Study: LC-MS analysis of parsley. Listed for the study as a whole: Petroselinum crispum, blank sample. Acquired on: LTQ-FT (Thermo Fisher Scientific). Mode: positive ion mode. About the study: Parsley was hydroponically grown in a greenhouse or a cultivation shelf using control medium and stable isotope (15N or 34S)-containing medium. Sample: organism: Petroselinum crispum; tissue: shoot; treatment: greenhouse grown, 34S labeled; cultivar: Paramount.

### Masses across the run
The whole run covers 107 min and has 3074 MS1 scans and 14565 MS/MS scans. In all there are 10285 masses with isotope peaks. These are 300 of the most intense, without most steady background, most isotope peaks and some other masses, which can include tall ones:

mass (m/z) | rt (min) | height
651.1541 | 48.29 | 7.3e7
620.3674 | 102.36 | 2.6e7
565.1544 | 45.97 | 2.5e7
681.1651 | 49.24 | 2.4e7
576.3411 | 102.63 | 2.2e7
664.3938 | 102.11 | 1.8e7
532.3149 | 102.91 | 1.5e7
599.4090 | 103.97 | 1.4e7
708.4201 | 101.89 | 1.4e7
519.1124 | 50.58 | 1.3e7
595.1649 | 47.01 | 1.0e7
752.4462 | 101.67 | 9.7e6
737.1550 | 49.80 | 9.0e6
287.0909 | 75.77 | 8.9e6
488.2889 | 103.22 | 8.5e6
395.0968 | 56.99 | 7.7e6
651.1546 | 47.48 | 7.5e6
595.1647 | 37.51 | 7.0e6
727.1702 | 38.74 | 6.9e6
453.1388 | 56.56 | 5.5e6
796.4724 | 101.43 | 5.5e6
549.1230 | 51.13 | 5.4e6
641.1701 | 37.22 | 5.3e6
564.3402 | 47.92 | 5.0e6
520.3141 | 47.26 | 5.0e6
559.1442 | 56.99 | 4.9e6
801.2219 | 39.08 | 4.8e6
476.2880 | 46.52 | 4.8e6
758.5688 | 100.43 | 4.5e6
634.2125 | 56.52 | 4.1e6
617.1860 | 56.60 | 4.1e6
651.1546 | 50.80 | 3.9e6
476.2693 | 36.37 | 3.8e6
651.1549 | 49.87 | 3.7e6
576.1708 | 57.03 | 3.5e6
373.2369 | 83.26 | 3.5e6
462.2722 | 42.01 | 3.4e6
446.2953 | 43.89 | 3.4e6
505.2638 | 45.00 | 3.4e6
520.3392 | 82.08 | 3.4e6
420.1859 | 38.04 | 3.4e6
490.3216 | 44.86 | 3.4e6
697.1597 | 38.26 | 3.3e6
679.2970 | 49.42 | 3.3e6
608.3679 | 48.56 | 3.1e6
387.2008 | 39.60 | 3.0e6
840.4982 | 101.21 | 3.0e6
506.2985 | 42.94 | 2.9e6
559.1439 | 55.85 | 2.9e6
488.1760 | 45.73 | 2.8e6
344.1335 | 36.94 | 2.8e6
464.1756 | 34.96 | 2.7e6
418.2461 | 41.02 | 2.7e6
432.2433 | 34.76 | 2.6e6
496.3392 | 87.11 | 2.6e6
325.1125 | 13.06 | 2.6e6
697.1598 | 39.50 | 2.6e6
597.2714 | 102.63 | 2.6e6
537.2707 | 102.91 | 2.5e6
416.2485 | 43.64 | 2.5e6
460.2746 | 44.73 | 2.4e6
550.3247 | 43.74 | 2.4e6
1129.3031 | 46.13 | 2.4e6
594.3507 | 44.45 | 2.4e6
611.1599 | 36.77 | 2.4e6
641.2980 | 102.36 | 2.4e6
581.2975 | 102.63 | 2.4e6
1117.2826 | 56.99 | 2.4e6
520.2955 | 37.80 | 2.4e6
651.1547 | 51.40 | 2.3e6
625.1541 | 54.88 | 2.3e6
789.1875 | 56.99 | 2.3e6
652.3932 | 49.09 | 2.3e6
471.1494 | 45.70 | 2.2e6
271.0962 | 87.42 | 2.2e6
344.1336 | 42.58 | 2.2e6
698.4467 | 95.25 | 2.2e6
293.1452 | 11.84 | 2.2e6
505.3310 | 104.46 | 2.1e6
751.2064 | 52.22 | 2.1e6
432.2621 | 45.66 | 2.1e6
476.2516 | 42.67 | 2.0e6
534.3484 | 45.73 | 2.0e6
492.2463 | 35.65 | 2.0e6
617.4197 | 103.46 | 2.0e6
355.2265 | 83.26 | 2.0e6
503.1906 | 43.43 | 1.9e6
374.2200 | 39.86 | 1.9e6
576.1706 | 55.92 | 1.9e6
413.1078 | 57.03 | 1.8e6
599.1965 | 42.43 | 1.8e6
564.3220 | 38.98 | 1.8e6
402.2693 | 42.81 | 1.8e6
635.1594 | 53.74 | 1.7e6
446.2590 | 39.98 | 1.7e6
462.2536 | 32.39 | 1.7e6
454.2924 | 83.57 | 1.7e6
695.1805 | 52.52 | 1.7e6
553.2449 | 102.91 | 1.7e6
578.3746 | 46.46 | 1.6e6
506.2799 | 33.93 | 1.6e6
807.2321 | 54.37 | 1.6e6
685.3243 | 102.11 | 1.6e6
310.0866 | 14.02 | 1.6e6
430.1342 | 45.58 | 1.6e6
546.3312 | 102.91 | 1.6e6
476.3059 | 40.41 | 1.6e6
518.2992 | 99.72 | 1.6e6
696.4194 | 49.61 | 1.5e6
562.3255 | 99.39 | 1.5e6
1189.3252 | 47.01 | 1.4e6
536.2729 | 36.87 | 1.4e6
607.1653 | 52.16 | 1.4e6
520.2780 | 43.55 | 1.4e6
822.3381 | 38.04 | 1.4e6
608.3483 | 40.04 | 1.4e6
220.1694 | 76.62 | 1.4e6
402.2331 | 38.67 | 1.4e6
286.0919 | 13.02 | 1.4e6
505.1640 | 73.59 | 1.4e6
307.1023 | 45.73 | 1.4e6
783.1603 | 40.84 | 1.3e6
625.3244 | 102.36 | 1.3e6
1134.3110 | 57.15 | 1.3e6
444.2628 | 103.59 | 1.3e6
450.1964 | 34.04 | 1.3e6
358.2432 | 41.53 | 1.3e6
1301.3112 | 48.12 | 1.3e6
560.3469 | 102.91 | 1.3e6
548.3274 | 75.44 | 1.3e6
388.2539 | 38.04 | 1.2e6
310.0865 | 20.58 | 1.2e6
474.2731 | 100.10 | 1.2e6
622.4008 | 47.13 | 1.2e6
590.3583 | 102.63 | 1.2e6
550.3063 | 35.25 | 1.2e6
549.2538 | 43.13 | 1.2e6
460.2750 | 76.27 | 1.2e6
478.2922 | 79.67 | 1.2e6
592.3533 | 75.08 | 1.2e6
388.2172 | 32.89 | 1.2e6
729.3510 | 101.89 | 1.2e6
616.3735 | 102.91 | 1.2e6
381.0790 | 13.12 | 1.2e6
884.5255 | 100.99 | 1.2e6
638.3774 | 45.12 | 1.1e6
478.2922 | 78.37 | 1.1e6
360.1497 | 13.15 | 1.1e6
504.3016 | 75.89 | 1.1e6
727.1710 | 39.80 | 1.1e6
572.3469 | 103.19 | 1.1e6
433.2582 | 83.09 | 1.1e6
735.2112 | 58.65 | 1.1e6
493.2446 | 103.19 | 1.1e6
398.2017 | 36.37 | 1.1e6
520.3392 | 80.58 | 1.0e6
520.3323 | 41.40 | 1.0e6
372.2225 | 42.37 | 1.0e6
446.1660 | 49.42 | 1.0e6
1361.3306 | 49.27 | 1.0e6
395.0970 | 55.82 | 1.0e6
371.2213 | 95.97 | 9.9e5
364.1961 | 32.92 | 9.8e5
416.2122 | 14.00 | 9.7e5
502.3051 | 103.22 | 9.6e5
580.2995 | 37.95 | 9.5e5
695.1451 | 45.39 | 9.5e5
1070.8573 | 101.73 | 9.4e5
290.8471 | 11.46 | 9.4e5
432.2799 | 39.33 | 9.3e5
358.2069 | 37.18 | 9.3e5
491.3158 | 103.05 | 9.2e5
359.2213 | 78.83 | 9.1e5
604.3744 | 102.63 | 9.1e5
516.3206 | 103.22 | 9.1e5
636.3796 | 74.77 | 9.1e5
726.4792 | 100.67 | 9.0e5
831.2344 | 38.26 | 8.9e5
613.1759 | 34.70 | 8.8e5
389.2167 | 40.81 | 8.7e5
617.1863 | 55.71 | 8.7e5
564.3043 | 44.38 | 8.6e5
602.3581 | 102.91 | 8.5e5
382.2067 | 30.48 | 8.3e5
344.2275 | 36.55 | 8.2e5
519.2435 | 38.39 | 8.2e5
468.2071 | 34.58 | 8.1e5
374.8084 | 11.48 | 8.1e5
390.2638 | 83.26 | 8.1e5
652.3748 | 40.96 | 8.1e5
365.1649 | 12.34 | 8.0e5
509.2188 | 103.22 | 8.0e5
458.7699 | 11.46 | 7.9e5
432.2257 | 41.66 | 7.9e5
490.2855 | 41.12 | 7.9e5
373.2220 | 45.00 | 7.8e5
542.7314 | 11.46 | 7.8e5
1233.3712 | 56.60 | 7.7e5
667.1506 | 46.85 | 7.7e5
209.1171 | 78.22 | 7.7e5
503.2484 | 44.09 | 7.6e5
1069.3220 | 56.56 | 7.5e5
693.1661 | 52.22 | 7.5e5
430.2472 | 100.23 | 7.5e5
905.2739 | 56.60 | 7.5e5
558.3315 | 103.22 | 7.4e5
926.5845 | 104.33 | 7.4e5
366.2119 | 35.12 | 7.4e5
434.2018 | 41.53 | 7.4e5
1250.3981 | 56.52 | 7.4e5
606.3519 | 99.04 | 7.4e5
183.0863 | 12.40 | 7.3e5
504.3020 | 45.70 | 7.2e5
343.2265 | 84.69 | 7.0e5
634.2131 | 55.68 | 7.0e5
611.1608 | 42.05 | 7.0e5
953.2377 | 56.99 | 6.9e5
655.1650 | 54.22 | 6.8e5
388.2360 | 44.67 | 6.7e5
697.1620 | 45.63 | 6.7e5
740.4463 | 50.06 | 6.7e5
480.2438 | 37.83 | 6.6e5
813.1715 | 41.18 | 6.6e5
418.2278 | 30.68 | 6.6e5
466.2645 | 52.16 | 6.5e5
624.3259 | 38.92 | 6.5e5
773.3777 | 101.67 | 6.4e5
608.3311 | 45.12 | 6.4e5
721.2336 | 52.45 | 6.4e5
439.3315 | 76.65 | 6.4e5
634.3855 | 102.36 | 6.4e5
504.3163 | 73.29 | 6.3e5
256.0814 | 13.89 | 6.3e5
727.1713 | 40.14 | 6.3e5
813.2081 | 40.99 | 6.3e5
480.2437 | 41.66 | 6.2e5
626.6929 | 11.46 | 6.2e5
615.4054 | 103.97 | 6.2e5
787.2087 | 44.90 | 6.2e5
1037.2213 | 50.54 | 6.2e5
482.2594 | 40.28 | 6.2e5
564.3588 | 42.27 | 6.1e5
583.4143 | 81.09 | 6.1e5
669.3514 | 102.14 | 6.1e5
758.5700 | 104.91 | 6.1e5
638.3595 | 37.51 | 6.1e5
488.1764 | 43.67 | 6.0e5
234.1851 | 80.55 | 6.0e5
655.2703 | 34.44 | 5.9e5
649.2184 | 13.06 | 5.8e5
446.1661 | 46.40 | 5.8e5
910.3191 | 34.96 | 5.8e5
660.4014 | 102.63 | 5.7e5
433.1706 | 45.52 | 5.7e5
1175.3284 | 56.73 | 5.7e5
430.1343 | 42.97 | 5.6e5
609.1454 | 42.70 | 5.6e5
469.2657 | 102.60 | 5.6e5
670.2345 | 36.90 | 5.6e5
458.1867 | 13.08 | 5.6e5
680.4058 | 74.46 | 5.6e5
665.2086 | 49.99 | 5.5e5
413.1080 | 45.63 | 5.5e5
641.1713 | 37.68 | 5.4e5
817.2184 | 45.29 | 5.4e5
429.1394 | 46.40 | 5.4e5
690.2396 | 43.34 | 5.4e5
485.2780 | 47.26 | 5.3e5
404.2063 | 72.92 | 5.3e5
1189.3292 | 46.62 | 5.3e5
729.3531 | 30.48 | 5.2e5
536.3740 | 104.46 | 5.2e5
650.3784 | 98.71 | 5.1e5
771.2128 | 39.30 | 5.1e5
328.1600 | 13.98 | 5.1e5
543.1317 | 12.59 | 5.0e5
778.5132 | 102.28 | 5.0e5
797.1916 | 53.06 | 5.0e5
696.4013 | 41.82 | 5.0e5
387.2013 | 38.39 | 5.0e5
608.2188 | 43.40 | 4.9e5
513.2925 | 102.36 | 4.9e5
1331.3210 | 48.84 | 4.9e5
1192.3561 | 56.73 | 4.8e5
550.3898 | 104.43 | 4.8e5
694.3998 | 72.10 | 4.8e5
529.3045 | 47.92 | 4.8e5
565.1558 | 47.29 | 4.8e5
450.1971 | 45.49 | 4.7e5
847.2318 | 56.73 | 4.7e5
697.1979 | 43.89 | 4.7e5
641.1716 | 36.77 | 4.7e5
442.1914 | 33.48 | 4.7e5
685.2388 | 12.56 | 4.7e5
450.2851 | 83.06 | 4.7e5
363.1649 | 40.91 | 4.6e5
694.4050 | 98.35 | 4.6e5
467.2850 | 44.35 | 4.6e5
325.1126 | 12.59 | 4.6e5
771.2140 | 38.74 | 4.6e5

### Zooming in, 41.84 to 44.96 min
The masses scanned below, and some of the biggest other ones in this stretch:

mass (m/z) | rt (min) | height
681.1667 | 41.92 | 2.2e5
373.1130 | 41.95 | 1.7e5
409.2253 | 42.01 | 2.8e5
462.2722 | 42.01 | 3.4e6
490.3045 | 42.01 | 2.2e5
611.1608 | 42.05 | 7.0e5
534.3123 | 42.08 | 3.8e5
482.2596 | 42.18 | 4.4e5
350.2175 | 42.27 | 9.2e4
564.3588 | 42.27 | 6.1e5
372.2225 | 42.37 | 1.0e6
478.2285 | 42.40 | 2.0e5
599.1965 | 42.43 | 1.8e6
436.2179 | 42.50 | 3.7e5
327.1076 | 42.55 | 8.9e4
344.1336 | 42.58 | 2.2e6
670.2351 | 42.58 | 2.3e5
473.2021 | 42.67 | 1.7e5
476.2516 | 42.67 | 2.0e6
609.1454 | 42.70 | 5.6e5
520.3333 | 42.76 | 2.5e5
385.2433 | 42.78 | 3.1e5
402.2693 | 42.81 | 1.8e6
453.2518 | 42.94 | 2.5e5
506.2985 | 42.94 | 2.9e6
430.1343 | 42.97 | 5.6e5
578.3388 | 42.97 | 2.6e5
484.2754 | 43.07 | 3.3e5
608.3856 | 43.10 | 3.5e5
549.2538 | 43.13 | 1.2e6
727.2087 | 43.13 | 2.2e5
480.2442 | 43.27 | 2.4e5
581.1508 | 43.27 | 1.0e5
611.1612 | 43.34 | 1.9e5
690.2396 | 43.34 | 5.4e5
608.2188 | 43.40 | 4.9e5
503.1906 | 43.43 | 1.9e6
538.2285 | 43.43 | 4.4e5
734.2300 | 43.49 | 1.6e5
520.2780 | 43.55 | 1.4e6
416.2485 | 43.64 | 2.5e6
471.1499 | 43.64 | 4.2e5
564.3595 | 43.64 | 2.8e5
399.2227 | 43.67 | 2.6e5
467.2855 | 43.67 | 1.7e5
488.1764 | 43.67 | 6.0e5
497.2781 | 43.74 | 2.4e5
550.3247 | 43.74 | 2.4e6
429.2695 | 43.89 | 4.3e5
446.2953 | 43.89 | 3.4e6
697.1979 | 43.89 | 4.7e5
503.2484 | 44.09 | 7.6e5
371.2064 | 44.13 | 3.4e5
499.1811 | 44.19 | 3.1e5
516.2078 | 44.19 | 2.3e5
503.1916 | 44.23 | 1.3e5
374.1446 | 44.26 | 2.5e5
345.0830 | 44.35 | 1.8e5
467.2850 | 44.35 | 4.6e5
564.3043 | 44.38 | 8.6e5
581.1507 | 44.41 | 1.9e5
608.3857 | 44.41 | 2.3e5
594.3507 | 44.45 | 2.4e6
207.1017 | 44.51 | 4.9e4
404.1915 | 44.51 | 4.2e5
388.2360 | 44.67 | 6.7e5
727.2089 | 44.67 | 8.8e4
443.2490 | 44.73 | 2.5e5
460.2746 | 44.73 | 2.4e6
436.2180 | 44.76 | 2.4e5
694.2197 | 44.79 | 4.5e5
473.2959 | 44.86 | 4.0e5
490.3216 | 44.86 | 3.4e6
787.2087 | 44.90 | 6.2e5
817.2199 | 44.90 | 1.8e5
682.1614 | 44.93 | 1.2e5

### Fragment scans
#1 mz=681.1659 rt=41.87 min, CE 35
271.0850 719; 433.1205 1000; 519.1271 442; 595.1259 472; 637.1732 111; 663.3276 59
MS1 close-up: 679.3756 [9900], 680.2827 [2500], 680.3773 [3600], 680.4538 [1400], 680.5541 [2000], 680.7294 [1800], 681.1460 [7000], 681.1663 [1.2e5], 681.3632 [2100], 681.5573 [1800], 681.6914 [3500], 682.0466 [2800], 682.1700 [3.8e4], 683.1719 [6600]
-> Assigned ions: 519.1271 C28H23O10+, 433.1205 C14H25O15+. Tentative composition C30H33O18+. (p = 0.59)

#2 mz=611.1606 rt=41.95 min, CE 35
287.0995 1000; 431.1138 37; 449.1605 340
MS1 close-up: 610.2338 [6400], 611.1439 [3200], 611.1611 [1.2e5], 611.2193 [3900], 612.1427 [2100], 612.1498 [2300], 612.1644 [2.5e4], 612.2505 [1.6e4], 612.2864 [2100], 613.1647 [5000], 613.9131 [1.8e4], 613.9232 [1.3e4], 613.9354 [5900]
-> The ion is C27H31O16+. A better scan would help confirm this.

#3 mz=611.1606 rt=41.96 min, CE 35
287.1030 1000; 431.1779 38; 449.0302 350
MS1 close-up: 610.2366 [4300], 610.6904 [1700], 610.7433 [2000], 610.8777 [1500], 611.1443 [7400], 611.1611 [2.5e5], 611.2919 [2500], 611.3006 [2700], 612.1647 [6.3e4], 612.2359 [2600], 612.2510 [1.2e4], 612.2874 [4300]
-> Tentative composition C27H31O16+. A better scan would help confirm this. Some main peaks are unassigned, so the spectrum may be mixed.

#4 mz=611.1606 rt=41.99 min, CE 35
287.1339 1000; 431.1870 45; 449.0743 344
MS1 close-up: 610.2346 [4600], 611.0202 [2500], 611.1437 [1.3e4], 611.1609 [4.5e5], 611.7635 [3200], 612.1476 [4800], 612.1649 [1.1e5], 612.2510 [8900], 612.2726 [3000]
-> Tentative composition C27H31O16+. A better scan would help confirm this.

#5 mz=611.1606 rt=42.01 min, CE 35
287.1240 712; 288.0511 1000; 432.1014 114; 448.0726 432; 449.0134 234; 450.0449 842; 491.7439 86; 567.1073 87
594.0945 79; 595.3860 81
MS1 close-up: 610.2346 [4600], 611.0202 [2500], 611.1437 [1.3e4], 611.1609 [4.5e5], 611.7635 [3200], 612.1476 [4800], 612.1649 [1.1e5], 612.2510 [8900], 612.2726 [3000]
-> Tentative composition C27H31O16+. A better scan would help confirm this. Some main peaks are unassigned, so the spectrum may be mixed.

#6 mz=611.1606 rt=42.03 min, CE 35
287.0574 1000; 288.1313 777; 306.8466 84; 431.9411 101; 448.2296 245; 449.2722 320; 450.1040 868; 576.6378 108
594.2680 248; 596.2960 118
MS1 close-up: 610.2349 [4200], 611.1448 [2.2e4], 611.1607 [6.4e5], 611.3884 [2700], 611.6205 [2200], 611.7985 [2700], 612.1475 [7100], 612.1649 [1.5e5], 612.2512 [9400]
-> Tentative composition C27H31O16+. A better scan would help confirm this. Some main peaks are unassigned, so the spectrum may be mixed.

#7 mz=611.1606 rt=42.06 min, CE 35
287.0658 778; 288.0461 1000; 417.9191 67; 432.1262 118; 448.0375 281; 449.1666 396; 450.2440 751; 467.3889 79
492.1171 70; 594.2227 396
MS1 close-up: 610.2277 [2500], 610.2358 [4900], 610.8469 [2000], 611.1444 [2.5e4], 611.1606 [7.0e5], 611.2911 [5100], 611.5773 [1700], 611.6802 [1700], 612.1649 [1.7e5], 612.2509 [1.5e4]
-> Tentative composition C27H31O16+. A better scan would help confirm this. Some main peaks are unassigned, so the spectrum may be mixed.

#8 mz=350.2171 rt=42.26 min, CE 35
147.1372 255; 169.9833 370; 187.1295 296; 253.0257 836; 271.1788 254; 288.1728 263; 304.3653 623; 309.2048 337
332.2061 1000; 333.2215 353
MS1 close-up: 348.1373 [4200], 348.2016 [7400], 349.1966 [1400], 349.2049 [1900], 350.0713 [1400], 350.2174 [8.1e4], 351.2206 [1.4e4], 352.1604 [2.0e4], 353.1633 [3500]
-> Losses from the precursor: H2O to 332.2061, C8H13NO5 to 147.1372. No formula scored well. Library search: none.

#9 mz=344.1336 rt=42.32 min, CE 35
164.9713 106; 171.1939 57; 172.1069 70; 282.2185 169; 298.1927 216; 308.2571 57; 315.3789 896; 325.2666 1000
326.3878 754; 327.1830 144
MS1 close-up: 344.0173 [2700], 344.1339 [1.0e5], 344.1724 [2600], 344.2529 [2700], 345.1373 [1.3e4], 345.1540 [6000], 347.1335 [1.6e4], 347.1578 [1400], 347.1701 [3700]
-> The ion is C15H22NO8+. A better scan would help confirm this. Some main peaks are unassigned, so the spectrum may be mixed.

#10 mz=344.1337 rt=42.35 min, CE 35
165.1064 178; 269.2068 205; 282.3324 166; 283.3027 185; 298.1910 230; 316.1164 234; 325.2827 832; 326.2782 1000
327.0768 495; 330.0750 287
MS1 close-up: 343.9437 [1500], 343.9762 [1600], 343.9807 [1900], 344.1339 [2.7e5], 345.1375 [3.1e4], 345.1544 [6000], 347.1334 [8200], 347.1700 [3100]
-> The ion is C15H22NO8+. A better scan would help confirm this. Some main peaks are unassigned, so the spectrum may be mixed.

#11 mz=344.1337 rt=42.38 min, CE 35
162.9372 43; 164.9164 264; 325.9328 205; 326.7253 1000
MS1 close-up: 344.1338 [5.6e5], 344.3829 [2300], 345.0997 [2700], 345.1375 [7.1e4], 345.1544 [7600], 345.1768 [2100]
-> The ion is C15H22NO8+. A better scan would help confirm this. Some main peaks are unassigned, so the spectrum may be mixed.

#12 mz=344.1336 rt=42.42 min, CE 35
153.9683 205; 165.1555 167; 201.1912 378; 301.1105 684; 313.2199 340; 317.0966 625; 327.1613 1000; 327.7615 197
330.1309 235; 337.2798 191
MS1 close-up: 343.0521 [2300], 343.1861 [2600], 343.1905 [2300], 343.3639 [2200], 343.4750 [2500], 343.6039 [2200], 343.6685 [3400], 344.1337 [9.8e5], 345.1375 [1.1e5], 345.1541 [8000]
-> The ion is C15H22NO8+. A better scan would help confirm this. Some main peaks are unassigned, so the spectrum may be mixed.

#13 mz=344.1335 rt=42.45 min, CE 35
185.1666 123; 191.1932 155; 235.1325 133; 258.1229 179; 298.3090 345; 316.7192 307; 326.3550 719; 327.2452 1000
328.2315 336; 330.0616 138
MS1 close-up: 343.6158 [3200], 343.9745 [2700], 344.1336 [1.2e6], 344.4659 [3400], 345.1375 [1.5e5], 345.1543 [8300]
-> The ion is C15H22NO8+. A better scan would help confirm this. Some main peaks are unassigned, so the spectrum may be mixed.

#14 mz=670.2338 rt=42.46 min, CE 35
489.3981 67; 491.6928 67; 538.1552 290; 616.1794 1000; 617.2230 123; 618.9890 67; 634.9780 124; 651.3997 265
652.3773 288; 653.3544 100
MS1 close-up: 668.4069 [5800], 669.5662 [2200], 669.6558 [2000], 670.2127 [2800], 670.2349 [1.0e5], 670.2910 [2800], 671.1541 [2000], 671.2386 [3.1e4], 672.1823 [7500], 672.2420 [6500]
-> Tentative composition C30H40NO16+. (p = 0.85).
Possible structures for C30H36O16 [M+NH4]+ (probability): 24% Hidrosmin, COc1ccc(-c2cc(=O)c3c(OCCO)cc(OC4OC(COC5OC(C)C(O)C(O)C5O)C(O)C(O)C4O)cc3o2)cc1O | 76% none of these

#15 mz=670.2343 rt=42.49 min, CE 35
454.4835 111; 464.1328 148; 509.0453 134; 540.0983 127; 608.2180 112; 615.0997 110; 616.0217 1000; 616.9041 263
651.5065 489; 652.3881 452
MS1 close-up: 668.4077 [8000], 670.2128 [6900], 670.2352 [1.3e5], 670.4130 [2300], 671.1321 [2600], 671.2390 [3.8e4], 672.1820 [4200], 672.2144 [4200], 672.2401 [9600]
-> Tentative composition C30H40NO16+. Some main peaks are unassigned, so the spectrum may be mixed.

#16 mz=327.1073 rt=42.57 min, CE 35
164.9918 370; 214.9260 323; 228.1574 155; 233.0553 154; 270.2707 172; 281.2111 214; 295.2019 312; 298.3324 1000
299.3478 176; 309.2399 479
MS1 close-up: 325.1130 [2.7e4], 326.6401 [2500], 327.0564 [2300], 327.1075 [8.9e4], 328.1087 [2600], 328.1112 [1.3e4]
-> Tentative composition C15H19O8+. This ion alone may not settle the call. Some main peaks are unassigned, so the spectrum may be mixed.

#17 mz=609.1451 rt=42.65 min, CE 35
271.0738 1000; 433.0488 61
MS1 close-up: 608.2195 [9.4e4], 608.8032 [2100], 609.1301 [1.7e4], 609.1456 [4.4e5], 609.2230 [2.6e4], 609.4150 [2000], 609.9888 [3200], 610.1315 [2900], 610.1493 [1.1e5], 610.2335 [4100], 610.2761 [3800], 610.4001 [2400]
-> Tentative composition C27H29O16+. A better scan would help confirm this.

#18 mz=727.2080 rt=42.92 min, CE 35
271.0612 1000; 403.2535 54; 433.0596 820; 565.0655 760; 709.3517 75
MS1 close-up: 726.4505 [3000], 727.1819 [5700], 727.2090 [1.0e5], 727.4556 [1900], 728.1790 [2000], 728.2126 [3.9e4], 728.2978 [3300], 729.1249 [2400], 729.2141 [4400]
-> Fragments: 565.0655 C20H21O19+, 433.0596 C16H17O14+, 271.0612 C15H11O5+. Tentative composition C32H39O19+. (p = 0.65)

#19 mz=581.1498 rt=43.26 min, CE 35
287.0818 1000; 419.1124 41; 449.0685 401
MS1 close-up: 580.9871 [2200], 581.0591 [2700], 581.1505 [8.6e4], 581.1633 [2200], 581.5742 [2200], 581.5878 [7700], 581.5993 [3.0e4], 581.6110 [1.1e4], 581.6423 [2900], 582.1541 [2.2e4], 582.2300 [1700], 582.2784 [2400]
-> Tentative composition C26H29O15+. A better scan would help confirm this. Some main peaks are unassigned, so the spectrum may be mixed.

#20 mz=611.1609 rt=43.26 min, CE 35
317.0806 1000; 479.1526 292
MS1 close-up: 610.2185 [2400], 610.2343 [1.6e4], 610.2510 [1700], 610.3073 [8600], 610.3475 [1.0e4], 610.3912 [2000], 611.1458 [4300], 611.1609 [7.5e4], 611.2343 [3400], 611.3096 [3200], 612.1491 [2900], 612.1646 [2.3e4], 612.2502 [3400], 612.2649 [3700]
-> The ion is C27H31O16+. (p = 0.95)

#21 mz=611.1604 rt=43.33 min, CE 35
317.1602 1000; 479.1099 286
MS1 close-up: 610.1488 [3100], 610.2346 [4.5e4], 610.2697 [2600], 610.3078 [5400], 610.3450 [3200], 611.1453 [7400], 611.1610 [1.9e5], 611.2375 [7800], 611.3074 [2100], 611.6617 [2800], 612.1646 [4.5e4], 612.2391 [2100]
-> The ion is C27H31O16+. (p = 0.93)

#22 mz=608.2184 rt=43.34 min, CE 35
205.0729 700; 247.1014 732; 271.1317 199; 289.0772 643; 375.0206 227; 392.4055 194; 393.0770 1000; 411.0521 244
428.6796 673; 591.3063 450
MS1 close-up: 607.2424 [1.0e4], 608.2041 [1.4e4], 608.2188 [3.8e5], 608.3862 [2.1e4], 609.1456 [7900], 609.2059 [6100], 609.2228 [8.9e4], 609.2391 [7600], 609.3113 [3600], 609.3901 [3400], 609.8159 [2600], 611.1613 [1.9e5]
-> Fragment formulas: 375.0206 C13H11O13+, 289.0772 C8H17O11+, 271.1317 C17H19O3+. Tentative composition C25H38NO16+.

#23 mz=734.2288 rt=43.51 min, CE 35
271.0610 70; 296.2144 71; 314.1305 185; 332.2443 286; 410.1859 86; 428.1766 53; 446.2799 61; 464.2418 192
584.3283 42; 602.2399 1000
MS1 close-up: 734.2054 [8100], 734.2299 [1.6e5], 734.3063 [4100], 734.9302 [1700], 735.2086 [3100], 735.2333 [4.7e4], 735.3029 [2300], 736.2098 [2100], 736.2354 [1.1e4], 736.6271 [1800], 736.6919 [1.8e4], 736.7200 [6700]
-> Tentative formulas, best first: C35H44NO12S2+, score 0.10. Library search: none.

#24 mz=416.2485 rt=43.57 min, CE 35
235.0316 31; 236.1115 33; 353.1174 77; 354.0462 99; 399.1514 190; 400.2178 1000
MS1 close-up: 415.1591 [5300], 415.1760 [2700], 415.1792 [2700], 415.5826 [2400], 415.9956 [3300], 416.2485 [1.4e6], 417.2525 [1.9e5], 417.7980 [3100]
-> Tentative formulas, best first: C17H38NO10+, score 0.22. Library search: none.

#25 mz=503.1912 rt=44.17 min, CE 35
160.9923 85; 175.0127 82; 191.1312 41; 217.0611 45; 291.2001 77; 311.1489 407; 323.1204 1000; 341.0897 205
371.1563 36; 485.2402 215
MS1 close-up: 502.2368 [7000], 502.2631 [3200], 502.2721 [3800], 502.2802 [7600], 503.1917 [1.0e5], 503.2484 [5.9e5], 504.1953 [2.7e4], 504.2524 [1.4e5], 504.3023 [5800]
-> Tentative composition C24H32NaO10+. A better scan would help confirm this. Some main peaks are unassigned, so the spectrum may be mixed. The spectrum may be mixed.

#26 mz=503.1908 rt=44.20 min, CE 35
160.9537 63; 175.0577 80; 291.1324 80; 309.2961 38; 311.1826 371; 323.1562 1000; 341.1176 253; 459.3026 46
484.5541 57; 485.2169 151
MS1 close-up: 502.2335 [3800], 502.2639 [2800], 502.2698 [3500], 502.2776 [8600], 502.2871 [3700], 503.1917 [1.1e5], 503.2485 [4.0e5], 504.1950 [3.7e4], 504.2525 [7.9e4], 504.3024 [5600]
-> Tentative composition C24H32NaO10+. A better scan would help confirm this. Some main peaks are unassigned, so the spectrum may be mixed. The spectrum may be mixed.

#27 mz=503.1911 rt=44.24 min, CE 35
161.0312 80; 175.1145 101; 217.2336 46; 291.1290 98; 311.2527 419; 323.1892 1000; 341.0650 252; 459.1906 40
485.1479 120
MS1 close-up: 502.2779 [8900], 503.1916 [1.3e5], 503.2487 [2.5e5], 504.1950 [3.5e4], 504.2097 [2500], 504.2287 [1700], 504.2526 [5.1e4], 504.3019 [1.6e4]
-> Tentative composition C24H32NaO10+. A better scan would help confirm this. Some main peaks are unassigned, so the spectrum may be mixed. The spectrum may be mixed.

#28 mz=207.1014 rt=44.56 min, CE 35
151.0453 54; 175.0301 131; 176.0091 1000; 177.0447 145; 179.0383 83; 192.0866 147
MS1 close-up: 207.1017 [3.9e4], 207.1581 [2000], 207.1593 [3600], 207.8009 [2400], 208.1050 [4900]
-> Tentative composition C12H15O3+. Some main peaks are unassigned, so the spectrum may be mixed.

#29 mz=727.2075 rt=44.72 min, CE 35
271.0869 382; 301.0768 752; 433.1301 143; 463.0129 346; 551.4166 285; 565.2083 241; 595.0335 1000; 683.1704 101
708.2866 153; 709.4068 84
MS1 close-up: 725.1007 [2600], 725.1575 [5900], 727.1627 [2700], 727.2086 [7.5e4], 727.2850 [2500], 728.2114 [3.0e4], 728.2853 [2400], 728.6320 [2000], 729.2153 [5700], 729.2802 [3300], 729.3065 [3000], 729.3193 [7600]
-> Tentative formulas, best first: C24H43N2O21S+, score 0.15. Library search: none.

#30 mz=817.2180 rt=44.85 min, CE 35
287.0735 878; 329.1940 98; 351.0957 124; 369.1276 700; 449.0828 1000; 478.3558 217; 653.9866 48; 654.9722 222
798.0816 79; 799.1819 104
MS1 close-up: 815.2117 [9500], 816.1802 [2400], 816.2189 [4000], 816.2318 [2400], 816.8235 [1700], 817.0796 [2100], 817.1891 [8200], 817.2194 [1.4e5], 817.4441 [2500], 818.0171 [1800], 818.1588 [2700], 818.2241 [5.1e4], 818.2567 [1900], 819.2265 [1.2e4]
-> Tentative composition C38H41O20+. A better scan would help confirm this. (p = 0.78)

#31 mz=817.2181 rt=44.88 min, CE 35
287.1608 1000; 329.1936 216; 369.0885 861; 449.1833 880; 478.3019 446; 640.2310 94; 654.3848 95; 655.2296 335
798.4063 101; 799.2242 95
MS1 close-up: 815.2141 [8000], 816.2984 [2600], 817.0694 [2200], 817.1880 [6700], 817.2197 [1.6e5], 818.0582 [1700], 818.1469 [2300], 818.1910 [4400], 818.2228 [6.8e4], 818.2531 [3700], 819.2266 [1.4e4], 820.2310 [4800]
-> Tentative composition C38H41O20+. A better scan would help confirm this.

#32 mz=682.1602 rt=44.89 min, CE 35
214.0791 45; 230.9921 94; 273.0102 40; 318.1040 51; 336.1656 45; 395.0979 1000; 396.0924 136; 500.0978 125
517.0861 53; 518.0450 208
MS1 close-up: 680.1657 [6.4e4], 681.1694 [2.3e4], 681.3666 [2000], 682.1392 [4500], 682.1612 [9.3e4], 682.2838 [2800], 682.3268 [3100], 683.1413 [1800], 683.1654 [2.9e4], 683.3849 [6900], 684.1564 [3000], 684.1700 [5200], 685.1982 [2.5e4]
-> No formula scored well. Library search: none.

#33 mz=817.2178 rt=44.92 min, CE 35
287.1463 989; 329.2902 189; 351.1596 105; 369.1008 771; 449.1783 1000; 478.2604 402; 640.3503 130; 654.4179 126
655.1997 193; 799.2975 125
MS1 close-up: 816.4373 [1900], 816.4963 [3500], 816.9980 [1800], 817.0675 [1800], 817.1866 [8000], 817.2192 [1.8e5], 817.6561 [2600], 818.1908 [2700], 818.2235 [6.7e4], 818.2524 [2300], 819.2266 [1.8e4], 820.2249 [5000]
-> Tentative composition C38H41O20+. A better scan would help confirm this.

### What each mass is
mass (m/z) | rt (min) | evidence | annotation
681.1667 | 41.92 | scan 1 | tentatively C30H33O18+
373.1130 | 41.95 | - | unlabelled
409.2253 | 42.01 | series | likely a PEG-type polymer or detergent, one of a series with steps of C2H4O
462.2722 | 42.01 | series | likely a PEG-type polymer or detergent, one of a series with steps of C2H4O
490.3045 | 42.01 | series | likely a PEG-type polymer or detergent, one of a series with steps of C2H4O
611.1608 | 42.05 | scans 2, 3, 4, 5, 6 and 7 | probably C27H31O16+
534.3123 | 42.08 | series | likely a PEG-type polymer or detergent, one of a series with steps of C2H4O
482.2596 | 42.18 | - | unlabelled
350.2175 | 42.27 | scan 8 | unlabelled
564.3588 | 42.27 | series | likely a PEG-type polymer or detergent, one of a series with steps of C2H4O
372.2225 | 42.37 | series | likely a PEG-type polymer or detergent, one of a series with steps of C2H4O
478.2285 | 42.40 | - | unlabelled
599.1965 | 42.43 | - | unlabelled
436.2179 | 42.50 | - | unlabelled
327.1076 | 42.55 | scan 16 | tentatively C15H19O8+ (the spectrum may be mixed)
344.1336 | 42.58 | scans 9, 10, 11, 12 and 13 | probably C15H22NO8+ (the spectrum may be mixed)
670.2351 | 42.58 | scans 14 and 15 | tentatively C30H40NO16+
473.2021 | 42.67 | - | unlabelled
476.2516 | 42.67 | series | likely a PEG-type polymer or detergent, one of a series with steps of C2H4O
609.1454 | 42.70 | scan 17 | tentatively C27H29O16+
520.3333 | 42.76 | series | likely a PEG-type polymer or detergent, one of a series with steps of C2H4O
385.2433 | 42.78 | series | likely a PEG-type polymer or detergent, one of a series with steps of C2H4O
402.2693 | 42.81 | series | likely a PEG-type polymer or detergent, one of a series with steps of C2H4O
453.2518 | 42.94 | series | likely a PEG-type polymer or detergent, one of a series with steps of C2H4O
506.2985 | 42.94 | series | likely a PEG-type polymer or detergent, one of a series with steps of C2H4O
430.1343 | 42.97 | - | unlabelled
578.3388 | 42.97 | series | likely a PEG-type polymer or detergent, one of a series with steps of C2H4O
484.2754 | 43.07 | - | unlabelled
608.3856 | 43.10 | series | likely a PEG-type polymer or detergent, one of a series with steps of C2H4O
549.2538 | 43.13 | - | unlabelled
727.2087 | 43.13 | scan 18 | tentatively C32H39O19+
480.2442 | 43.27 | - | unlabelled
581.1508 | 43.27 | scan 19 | tentatively C26H29O15+ (the spectrum may be mixed)
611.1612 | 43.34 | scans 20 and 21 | C27H31O16+
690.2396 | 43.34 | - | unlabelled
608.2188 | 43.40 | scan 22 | tentatively C25H38NO16+
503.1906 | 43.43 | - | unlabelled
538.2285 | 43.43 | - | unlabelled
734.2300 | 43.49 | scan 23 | unlabelled
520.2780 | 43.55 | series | likely a PEG-type polymer or detergent, one of a series with steps of C2H4O
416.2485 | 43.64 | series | likely a PEG-type polymer or detergent, one of a series with steps of C2H4O
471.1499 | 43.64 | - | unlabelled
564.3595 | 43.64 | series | likely a PEG-type polymer or detergent, one of a series with steps of C2H4O
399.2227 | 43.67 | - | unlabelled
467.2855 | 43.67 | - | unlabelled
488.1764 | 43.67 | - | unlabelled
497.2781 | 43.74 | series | likely a PEG-type polymer or detergent, one of a series with steps of C2H4O
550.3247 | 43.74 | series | likely a PEG-type polymer or detergent, one of a series with steps of C2H4O
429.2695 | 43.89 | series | likely a PEG-type polymer or detergent, one of a series with steps of C2H4O
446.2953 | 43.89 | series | likely a PEG-type polymer or detergent, one of a series with steps of C2H4O
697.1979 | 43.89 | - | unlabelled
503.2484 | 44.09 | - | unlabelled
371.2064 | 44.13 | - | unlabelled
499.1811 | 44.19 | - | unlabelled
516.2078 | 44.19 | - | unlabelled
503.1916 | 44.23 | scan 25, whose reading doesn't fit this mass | unlabelled
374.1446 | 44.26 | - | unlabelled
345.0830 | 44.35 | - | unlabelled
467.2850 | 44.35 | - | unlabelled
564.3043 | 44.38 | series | likely a PEG-type polymer or detergent, one of a series with steps of C2H4O
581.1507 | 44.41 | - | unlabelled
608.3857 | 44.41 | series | likely a PEG-type polymer or detergent, one of a series with steps of C2H4O
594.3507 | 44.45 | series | likely a PEG-type polymer or detergent, one of a series with steps of C2H4O
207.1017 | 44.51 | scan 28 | tentatively C12H15O3+ (the spectrum may be mixed)
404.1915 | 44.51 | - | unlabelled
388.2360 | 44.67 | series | likely a PEG-type polymer or detergent, one of a series with steps of C2H4O
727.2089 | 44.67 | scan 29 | unlabelled
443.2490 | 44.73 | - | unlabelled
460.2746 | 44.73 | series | likely a PEG-type polymer or detergent, one of a series with steps of C2H4O
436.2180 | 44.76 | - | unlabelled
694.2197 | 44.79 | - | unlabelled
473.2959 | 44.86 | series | likely a PEG-type polymer or detergent, one of a series with steps of C2H4O
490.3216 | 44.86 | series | likely a PEG-type polymer or detergent, one of a series with steps of C2H4O
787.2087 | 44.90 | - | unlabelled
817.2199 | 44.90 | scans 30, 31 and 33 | tentatively C38H41O20+
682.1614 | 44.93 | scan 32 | unlabelled